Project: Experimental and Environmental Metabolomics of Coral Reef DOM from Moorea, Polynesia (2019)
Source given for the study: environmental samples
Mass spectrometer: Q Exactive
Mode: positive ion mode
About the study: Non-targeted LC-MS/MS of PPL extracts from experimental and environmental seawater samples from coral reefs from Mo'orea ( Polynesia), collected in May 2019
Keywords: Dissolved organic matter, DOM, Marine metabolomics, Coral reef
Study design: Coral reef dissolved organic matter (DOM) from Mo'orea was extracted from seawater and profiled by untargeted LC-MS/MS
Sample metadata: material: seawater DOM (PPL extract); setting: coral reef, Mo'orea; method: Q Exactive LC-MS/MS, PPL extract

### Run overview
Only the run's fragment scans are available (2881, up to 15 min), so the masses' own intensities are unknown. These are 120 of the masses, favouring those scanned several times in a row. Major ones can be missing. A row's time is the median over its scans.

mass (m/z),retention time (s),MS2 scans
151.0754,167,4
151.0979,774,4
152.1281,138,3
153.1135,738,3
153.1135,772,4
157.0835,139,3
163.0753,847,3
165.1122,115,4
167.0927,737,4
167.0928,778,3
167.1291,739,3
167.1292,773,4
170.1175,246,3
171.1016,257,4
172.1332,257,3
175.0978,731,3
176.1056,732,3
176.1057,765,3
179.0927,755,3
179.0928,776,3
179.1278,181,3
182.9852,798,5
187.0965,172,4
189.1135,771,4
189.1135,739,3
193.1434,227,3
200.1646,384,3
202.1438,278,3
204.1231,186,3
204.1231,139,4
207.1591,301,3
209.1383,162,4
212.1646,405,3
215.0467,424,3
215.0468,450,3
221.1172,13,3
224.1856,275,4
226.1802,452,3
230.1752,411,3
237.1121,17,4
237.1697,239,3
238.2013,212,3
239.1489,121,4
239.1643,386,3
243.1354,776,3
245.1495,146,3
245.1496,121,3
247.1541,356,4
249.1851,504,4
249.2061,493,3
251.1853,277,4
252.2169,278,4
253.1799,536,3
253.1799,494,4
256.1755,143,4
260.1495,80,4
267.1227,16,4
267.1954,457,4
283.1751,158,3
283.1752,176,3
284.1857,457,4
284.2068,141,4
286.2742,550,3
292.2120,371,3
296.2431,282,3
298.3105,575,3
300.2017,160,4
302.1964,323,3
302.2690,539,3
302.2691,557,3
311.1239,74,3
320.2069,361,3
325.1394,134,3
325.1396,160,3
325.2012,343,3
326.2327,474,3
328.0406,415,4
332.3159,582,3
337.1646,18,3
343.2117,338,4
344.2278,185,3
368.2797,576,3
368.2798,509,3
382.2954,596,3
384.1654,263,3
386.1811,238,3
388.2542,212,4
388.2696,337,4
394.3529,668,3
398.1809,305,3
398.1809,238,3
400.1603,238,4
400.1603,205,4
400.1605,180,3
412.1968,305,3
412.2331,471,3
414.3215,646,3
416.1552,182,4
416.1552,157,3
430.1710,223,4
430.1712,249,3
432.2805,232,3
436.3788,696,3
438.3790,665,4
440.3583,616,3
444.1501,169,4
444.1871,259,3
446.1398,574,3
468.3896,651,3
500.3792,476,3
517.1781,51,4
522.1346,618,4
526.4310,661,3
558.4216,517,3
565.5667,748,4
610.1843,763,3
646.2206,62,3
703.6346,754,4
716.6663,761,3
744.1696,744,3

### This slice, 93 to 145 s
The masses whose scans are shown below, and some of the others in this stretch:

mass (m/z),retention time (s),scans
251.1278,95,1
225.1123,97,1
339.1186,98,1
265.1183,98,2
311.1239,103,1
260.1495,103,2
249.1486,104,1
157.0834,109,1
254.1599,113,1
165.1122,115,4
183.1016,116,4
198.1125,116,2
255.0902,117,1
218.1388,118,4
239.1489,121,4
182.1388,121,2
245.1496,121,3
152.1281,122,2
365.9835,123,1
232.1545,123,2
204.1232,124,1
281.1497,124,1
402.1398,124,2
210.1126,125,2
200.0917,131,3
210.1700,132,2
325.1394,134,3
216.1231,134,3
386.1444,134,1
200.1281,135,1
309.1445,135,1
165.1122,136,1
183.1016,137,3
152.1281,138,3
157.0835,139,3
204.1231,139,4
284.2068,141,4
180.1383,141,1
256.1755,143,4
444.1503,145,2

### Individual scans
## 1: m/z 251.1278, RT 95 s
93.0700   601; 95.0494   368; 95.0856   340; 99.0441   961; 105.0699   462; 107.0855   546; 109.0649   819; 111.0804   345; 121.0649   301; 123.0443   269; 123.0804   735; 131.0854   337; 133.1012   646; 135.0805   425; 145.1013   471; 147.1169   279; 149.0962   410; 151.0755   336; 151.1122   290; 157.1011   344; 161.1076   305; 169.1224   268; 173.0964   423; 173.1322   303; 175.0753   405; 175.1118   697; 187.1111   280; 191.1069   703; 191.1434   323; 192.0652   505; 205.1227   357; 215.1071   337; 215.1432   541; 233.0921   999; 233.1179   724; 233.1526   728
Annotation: Ion C14H19O4+, likely [M+H]+ of C14H18O4; structure open.
Assigned peaks: m/z 233.1179 C14H17O3+ (H2O lost); m/z 215.1071 C14H15O2+ (2 H2O lost); m/z 205.1227 C13H17O2+ (CH2O2 lost); m/z 191.1069 C12H15O2+ (C2H4O2 lost); m/z 187.1111 C13H15O+ (CH2O2 + H2O lost); m/z 175.1118 C12H15O+ (C2H4O3 lost); m/z 175.0753 C11H11O2+ (C3H8O2 lost); m/z 173.1322 C13H17+ (CH2O4 lost); m/z 173.0964 C12H13O+ (C2H6O3 lost); m/z 169.1224 C10H17O2+ (C4H2O2 lost); m/z 157.1011 C12H13+ (C2H6O4 lost); m/z 151.1122 C10H15O+; m/z 151.0755 C9H11O2+; m/z 149.0962 C10H13O+; m/z 147.1169 C11H15+; m/z 145.1013 C11H13+; m/z 135.0805 C9H11O+; m/z 133.1012 C10H13+; m/z 131.0854 C10H11+; m/z 123.0443 C7H7O2+; m/z 121.0649 C8H9O+; m/z 111.0804 C7H11O+; m/z 109.0649 C7H9O+; m/z 107.0855 C8H11+; m/z 105.0699 C8H9+; m/z 99.0441 C5H7O2+; m/z 95.0856 C7H11+; m/z 95.0494 C6H7O+; m/z 93.0700 C7H9+

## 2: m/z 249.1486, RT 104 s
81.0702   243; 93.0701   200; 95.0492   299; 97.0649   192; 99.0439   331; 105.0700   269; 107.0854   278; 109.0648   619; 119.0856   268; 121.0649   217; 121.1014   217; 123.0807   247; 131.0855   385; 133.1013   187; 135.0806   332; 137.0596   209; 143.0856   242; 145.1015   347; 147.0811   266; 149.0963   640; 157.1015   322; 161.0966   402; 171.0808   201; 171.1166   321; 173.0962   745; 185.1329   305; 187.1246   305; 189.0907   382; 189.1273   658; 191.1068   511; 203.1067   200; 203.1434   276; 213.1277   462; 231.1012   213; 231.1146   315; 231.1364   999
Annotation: Ion C15H21O3+, likely [M+H]+ of C15H20O3; structure open.
Assigned peaks: m/z 213.1277 C15H17O+ (2 H2O lost); m/z 203.1434 C14H19O+ (CH2O2 lost); m/z 203.1067 C13H15O2+ (C2H6O lost); m/z 191.1068 C12H15O2+ (C3H6O lost); m/z 189.1273 C13H17O+ (C2H4O2 lost); m/z 189.0907 C12H13O2+ (C3H8O lost); m/z 185.1329 C14H17+ (CH2O2 + H2O lost); m/z 173.0962 C12H13O+ (C3H8O2 lost); m/z 171.1166 C13H15+ (C2H6O3 lost); m/z 171.0808 C12H11O+; m/z 161.0966 C11H13O+ (C4H8O2 lost); m/z 157.1015 C12H13+ (C3H8O3 lost); m/z 149.0963 C10H13O+; m/z 147.0811 C10H11O+; m/z 145.1015 C11H13+; m/z 143.0856 C11H11+; m/z 137.0596 C8H9O2+; m/z 135.0806 C9H11O+; m/z 133.1013 C10H13+; m/z 131.0855 C10H11+; m/z 121.0649 C8H9O+; m/z 119.0856 C9H11+; m/z 109.0648 C7H9O+; m/z 107.0854 C8H11+; m/z 105.0700 C8H9+; m/z 99.0439 C5H7O2+; m/z 97.0649 C6H9O+; m/z 95.0492 C6H7O+; m/z 93.0701 C7H9+; m/z 81.0702 C6H9+

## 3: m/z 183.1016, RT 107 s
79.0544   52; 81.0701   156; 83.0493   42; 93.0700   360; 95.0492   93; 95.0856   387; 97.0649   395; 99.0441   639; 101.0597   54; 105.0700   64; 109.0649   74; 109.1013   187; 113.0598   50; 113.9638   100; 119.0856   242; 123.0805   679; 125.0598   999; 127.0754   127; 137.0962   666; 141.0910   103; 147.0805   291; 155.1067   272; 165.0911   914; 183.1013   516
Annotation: The ion is C10H15O3+.
Assigned peaks: m/z 183.1013 precursor; m/z 165.0911 C10H13O2+ (H2O lost); m/z 155.1067 C9H15O2+ (CO lost); m/z 147.0805 C10H11O+ (2 H2O lost); m/z 141.0910 C8H13O2+ (C2H2O lost); m/z 137.0962 C9H13O+ (CH2O2 lost); m/z 127.0754 C7H11O2+ (C3H4O lost); m/z 125.0598 C7H9O2+ (C3H6O lost); m/z 119.0856 C9H11+ (CH2O2 + H2O lost); m/z 113.0598 C6H9O2+ (C4H6O lost); m/z 109.1013 C8H13+ (C2H2O3 lost); m/z 109.0649 C7H9O+ (C3H6O2 lost); m/z 105.0700 C8H9+ (C2H6O3 lost); m/z 101.0597 C5H9O2+ (C5H6O lost); m/z 99.0441 C5H7O2+ (C5H8O lost); m/z 97.0649 C6H9O+ (C4H6O2 lost); m/z 95.0856 C7H11+ (C3H4O3 lost); m/z 95.0492 C6H7O+ (C4H8O2 lost); m/z 93.0700 C7H9+ (C3H6O3 lost); m/z 83.0493 C5H7O+; m/z 81.0701 C6H9+; m/z 79.0544 C6H7+

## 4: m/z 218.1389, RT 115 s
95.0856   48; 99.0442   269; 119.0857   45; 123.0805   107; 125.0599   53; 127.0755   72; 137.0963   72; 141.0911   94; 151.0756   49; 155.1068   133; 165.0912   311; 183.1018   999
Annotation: Ion C10H20NO4+, likely [M+NH4]+ of C10H16O4; structure open.
Ranked candidates for C10H16O4 [M+NH4]+: 6,9-dioxo-decanoic acid, CC(=O)CCC(=O)CCCCC(=O)O (12%); other (88%)
Assigned peaks: m/z 183.1018 C10H15O3+ (H2O + NH3 lost); m/z 165.0912 C10H13O2+ (2 H2O + NH3 lost); m/z 155.1068 C9H15O2+ (CH5NO2 lost); m/z 151.0756 C9H11O2+; m/z 141.0911 C8H13O2+ (C2H7NO2 lost); m/z 137.0963 C9H13O+; m/z 127.0755 C7H11O2+ (C3H9NO2 lost); m/z 125.0599 C7H9O2+; m/z 119.0857 C9H11+; m/z 99.0442 C5H7O2+; m/z 95.0856 C7H11+

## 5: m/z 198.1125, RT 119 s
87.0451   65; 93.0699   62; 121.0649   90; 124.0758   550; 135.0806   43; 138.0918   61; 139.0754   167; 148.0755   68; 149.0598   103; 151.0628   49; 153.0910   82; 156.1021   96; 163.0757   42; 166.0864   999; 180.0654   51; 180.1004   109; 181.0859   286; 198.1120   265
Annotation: The ion is C10H16NO3+.
Assigned peaks: m/z 198.1120 precursor; m/z 181.0859 C10H13O3+ (NH3 lost); m/z 166.0864 C9H12NO2+ (CH4O lost); m/z 163.0757 C10H11O2+ (H2O + NH3 lost); m/z 156.1021 C8H14NO2+ (C2H2O lost); m/z 153.0910 C9H13O2+ (CH3NO lost); m/z 149.0598 C9H9O2+; m/z 148.0755 C9H10NO+; m/z 139.0754 C8H11O2+ (C2H5NO lost); m/z 138.0918 C8H12NO+ (C2H4O2 lost); m/z 135.0806 C9H11O+ (CH5NO2 lost); m/z 124.0758 C7H10NO+ (C3H6O2 lost); m/z 121.0649 C8H9O+ (C2H7NO2 lost); m/z 93.0699 C7H9+

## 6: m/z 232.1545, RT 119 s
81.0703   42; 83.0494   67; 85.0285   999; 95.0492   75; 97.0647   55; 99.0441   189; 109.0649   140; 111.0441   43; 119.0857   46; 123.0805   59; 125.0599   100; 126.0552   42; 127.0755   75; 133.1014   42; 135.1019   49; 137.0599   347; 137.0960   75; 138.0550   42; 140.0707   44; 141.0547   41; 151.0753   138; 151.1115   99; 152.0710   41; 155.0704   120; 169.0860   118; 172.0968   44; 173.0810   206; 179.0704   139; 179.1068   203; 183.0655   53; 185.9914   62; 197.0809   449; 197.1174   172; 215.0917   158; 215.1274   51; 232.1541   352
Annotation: Ion C11H22NO4+, likely [M+NH4]+ of C11H18O4; structure open.
Assigned peaks: m/z 232.1541 precursor; m/z 215.1274 C11H19O4+ (NH3 lost); m/z 197.1174 C11H17O3+ (H2O + NH3 lost); m/z 179.1068 C11H15O2+ (2 H2O + NH3 lost); m/z 173.0810 C8H13O4+ (C3H9N lost); m/z 172.0968 C8H14NO3+ (C3H8O lost); m/z 169.0860 C9H13O3+; m/z 155.0704 C8H11O3+; m/z 152.0710 C8H10NO2+; m/z 151.1115 C10H15O+; m/z 151.0753 C9H11O2+; m/z 137.0960 C9H13O+; m/z 137.0599 C8H9O2+; m/z 135.1019 C6H15O3+ (C5H7NO lost); m/z 133.1014 C10H13+; m/z 127.0755 C7H11O2+; m/z 125.0599 C7H9O2+; m/z 119.0857 C9H11+; m/z 111.0441 C6H7O2+; m/z 109.0649 C7H9O+; m/z 99.0441 C5H7O2+; m/z 97.0647 C6H9O+; m/z 95.0492 C6H7O+; m/z 85.0285 C4H5O2+; m/z 83.0494 C5H7O+; m/z 81.0703 C6H9+

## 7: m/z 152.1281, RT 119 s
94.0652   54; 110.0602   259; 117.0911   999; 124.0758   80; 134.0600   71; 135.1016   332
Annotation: Ion C6H18NO3+, likely [M+NH4]+ of C6H14O3; structure open.
Ranked candidates for C6H14O3 [M+NH4]+: Trimethylolpropane, CCC(CO)(CO)CO (25%); 1,1'-oxydi-2-propanol, CC(O)COCC(C)O (13%); 3-(3-hydroxypropoxy)propan-1-ol, OCCCOCCCO (3%); other (59%)
Assigned peaks: m/z 135.1016 C6H15O3+ (NH3 lost); m/z 117.0911 C6H13O2+ (H2O + NH3 lost)

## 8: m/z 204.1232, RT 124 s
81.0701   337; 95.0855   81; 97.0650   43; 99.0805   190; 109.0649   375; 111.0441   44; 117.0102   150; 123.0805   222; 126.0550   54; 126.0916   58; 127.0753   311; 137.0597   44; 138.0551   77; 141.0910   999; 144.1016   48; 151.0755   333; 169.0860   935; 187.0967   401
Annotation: The ion is C9H18NO4+.
Assigned peaks: m/z 187.0967 C9H15O4+ (NH3 lost); m/z 169.0860 C9H13O3+ (H2O + NH3 lost); m/z 151.0755 C9H11O2+ (2 H2O + NH3 lost); m/z 141.0910 C8H13O2+ (CH5NO2 lost); m/z 137.0597 C8H9O2+; m/z 127.0753 C7H11O2+ (C2H7NO2 lost); m/z 111.0441 C6H7O2+; m/z 109.0649 C7H9O+; m/z 99.0805 C6H11O+; m/z 97.0650 C6H9O+; m/z 95.0855 C7H11+; m/z 81.0701 C6H9+

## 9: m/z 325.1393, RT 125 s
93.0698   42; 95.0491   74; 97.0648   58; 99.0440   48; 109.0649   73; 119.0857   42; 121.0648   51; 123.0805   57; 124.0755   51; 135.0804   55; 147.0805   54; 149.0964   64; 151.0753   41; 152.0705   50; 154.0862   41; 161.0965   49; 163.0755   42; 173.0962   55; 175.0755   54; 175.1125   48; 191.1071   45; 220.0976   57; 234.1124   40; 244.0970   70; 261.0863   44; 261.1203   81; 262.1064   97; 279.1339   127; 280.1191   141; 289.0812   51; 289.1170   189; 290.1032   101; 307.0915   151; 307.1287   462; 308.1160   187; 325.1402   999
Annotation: The ion is C15H21N2O6+.
Assigned peaks: m/z 325.1402 precursor; m/z 307.1287 C15H19N2O5+ (H2O lost); m/z 290.1032 C15H16NO5+ (H2O + NH3 lost); m/z 279.1339 C14H19N2O4+ (CH2O2 lost); m/z 261.0863 C13H13N2O4+; m/z 244.0970 C14H14NO3+; m/z 234.1124 C13H16NO3+ (C2H5NO3 lost); m/z 220.0976 C12H14NO3+; m/z 191.1071 C12H15O2+; m/z 175.1125 C12H15O+; m/z 175.0755 C11H11O2+; m/z 173.0962 C12H13O+; m/z 163.0755 C10H11O2+; m/z 161.0965 C11H13O+; m/z 154.0862 C8H12NO2+; m/z 152.0705 C8H10NO2+; m/z 151.0753 C9H11O2+; m/z 149.0964 C10H13O+; m/z 147.0805 C10H11O+; m/z 135.0804 C9H11O+; m/z 124.0755 C7H10NO+; m/z 121.0648 C8H9O+; m/z 119.0857 C9H11+; m/z 109.0649 C7H9O+; m/z 99.0440 C5H7O2+; m/z 97.0648 C6H9O+; m/z 95.0491 C6H7O+; m/z 93.0698 C7H9+

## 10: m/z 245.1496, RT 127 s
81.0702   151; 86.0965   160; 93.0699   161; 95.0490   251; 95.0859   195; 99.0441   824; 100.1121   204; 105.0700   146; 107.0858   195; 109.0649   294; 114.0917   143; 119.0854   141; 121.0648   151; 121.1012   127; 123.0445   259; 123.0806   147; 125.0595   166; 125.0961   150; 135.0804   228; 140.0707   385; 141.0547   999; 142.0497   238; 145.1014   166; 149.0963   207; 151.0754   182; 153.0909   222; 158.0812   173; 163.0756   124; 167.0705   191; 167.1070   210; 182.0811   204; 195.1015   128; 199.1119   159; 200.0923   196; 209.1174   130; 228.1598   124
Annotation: The ion is C11H21N2O4+.
Assigned peaks: m/z 200.0923 C9H14NO4+ (C2H7N lost); m/z 182.0811 C9H12NO3+; m/z 167.1070 C10H15O2+ (CH6N2O2 lost); m/z 167.0705 C9H11O3+; m/z 163.0756 C10H11O2+; m/z 158.0812 C7H12NO3+ (C4H9NO lost); m/z 153.0909 C9H13O2+ (C2H8N2O2 lost); m/z 151.0754 C9H11O2+; m/z 149.0963 C10H13O+; m/z 142.0497 C6H8NO3+; m/z 141.0547 C7H9O3+; m/z 140.0707 C7H10NO2+; m/z 135.0804 C9H11O+; m/z 125.0961 C8H13O+; m/z 125.0595 C7H9O2+; m/z 123.0445 C7H7O2+; m/z 121.0648 C8H9O+; m/z 119.0854 C9H11+; m/z 114.0917 C6H12NO+; m/z 109.0649 C7H9O+; m/z 107.0858 C8H11+; m/z 105.0700 C8H9+; m/z 100.1121 C6H14N+; m/z 99.0441 C5H7O2+; m/z 95.0859 C7H11+; m/z 95.0490 C6H7O+; m/z 93.0699 C7H9+; m/z 86.0965 C5H12N+; m/z 81.0702 C6H9+

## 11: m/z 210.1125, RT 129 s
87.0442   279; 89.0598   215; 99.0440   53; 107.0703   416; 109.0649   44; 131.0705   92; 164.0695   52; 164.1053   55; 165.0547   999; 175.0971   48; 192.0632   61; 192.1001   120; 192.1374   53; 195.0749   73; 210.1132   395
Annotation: The ion is C11H16NO3+.
Assigned peaks: m/z 210.1132 precursor; m/z 165.0547 C9H9O3+ (C2H7N lost); m/z 131.0705 C6H11O3+ (C5H5N lost); m/z 109.0649 C7H9O+; m/z 107.0703 C4H11O3+; m/z 99.0440 C5H7O2+; m/z 87.0442 C4H7O2+

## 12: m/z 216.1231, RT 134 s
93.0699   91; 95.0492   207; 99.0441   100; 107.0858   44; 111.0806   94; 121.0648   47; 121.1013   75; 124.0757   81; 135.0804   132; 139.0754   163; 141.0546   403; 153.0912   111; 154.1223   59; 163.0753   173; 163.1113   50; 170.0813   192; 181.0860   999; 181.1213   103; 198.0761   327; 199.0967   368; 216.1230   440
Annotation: Ion C10H18NO4+, likely [M+NH4]+ of C10H14O4; structure open.
Assigned peaks: m/z 216.1230 precursor; m/z 199.0967 C10H15O4+ (NH3 lost); m/z 181.0860 C10H13O3+ (H2O + NH3 lost); m/z 170.0813 C8H12NO3+ (C2H6O lost); m/z 163.0753 C10H11O2+ (2 H2O + NH3 lost); m/z 154.1223 C9H16NO+ (CH2O3 lost); m/z 153.0912 C9H13O2+ (CH5NO2 lost); m/z 141.0546 C7H9O3+ (C3H9NO lost); m/z 139.0754 C8H11O2+ (C2H7NO2 lost); m/z 135.0804 C9H11O+; m/z 121.0648 C8H9O+; m/z 111.0806 C7H11O+; m/z 107.0858 C8H11+; m/z 99.0441 C5H7O2+; m/z 95.0492 C6H7O+; m/z 93.0699 C7H9+

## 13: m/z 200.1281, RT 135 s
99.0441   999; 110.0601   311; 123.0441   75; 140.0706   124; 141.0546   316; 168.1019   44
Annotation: The ion is C10H18NO3+.
Assigned peaks: m/z 168.1019 C9H14NO2+ (CH4O lost); m/z 141.0546 C7H9O3+ (C3H9N lost); m/z 140.0706 C7H10NO2+ (C3H8O lost); m/z 123.0441 C7H7O2+; m/z 110.0601 C6H8NO+ (C4H10O2 lost); m/z 99.0441 C5H7O2+

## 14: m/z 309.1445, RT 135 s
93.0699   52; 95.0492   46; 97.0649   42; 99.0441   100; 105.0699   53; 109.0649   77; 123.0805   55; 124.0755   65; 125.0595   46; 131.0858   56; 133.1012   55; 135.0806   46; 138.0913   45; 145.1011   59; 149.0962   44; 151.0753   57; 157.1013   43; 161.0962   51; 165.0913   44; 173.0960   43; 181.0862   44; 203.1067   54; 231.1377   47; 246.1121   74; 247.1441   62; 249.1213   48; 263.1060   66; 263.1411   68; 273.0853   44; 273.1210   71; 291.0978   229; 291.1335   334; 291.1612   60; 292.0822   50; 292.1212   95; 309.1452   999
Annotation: The ion is C15H21N2O5+.
Assigned peaks: m/z 309.1452 precursor; m/z 291.1335 C15H19N2O4+ (H2O lost); m/z 247.1441 C14H19N2O2+ (CH2O3 lost); m/z 246.1121 C14H16NO3+ (CH5NO2 lost); m/z 203.1067 C13H15O2+; m/z 181.0862 C10H13O3+; m/z 173.0960 C12H13O+; m/z 165.0913 C10H13O2+; m/z 161.0962 C11H13O+; m/z 157.1013 C12H13+; m/z 151.0753 C9H11O2+; m/z 149.0962 C10H13O+; m/z 145.1011 C11H13+; m/z 138.0913 C8H12NO+; m/z 135.0806 C9H11O+; m/z 133.1012 C10H13+; m/z 131.0858 C10H11+; m/z 125.0595 C7H9O2+; m/z 124.0755 C7H10NO+; m/z 109.0649 C7H9O+; m/z 105.0699 C8H9+; m/z 99.0441 C5H7O2+; m/z 97.0649 C6H9O+; m/z 95.0492 C6H7O+; m/z 93.0699 C7H9+

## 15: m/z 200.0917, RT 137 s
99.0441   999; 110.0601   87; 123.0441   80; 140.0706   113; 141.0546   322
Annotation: The ion is C9H14NO4+.
Assigned peaks: m/z 141.0546 C7H9O3+ (C2H5NO lost); m/z 140.0706 C7H10NO2+ (C2H4O2 lost); m/z 123.0441 C7H7O2+ (C2H7NO2 lost); m/z 110.0601 C6H8NO+ (C3H6O3 lost); m/z 99.0441 C5H7O2+

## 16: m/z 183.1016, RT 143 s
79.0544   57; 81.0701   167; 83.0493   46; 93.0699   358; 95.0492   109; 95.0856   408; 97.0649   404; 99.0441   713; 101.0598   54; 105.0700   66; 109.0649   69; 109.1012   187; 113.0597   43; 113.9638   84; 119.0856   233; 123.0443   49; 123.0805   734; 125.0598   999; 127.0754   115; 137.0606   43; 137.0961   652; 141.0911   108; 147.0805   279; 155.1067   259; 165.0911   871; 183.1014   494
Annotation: The ion is C10H15O3+.
Assigned peaks: m/z 183.1014 precursor; m/z 165.0911 C10H13O2+ (H2O lost); m/z 155.1067 C9H15O2+ (CO lost); m/z 147.0805 C10H11O+ (2 H2O lost); m/z 141.0911 C8H13O2+ (C2H2O lost); m/z 137.0961 C9H13O+ (CH2O2 lost); m/z 137.0606 C8H9O2+ (C2H6O lost); m/z 127.0754 C7H11O2+ (C3H4O lost); m/z 125.0598 C7H9O2+ (C3H6O lost); m/z 123.0443 C7H7O2+ (C3H8O lost); m/z 119.0856 C9H11+ (CH2O2 + H2O lost); m/z 113.0597 C6H9O2+ (C4H6O lost); m/z 109.1012 C8H13+ (C2H2O3 lost); m/z 109.0649 C7H9O+ (C3H6O2 lost); m/z 105.0700 C8H9+ (C2H6O3 lost); m/z 101.0598 C5H9O2+ (C5H6O lost); m/z 99.0441 C5H7O2+ (C5H8O lost); m/z 97.0649 C6H9O+ (C4H6O2 lost); m/z 95.0856 C7H11+ (C3H4O3 lost); m/z 95.0492 C6H7O+ (C4H8O2 lost); m/z 93.0699 C7H9+ (C3H6O3 lost); m/z 83.0493 C5H7O+; m/z 81.0701 C6H9+; m/z 79.0544 C6H7+

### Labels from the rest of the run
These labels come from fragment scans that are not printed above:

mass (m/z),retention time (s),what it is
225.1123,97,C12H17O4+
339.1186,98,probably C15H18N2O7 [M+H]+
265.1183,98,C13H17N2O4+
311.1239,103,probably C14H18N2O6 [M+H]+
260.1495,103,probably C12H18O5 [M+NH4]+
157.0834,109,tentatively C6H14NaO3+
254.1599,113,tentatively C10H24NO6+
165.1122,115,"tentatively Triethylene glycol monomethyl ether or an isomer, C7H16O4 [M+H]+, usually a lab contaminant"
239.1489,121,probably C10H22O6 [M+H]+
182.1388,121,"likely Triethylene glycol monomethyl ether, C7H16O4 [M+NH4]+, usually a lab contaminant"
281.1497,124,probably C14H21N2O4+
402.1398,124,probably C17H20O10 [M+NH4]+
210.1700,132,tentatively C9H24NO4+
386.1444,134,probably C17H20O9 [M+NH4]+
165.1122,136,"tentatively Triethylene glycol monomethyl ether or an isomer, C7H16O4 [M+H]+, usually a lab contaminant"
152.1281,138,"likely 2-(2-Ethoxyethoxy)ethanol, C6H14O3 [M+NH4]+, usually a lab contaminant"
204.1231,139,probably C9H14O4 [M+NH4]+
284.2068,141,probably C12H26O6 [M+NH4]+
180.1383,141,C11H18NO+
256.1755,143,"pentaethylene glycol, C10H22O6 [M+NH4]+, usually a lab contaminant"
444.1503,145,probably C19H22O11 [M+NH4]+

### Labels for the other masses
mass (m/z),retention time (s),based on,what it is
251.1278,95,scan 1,probably C14H18O4 [M+H]+
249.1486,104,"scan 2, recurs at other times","probably C15H20O3 [M+H]+ (perhaps background, or a peak's tail)"
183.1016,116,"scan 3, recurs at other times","C10H15O3+ (perhaps background, or a peak's tail)"
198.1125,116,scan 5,C10H16NO3+
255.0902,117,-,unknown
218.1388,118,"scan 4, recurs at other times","probably C10H16O4 [M+NH4]+ (perhaps background, or a peak's tail)"
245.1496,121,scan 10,C11H21N2O4+
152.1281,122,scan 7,probably C6H14O3 [M+NH4]+
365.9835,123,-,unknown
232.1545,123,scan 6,probably C11H18O4 [M+NH4]+
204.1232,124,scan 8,C9H18NO4+
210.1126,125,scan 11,C11H16NO3+
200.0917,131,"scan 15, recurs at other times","C9H14NO4+ (perhaps background, or a peak's tail)"
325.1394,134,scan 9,C15H21N2O6+
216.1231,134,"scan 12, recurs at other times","probably C10H14O4 [M+NH4]+ (perhaps background, or a peak's tail)"
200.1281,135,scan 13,C10H18NO3+
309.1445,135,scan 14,C15H21N2O5+
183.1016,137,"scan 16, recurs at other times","C10H15O3+ (perhaps background, or a peak's tail)"
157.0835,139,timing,"probably [M+Na]+ of the molecule that gives 152.1281 (likely 2-(2-Ethoxyethoxy)ethanol), usually a lab contaminant"

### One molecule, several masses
- At 138 s, 2 masses probably come from one molecule, likely 2-(2-Ethoxyethoxy)ethanol (C6H14O3), usually a lab contaminant: 152.1281 [M+NH4]+ and 157.0835 [M+Na]+.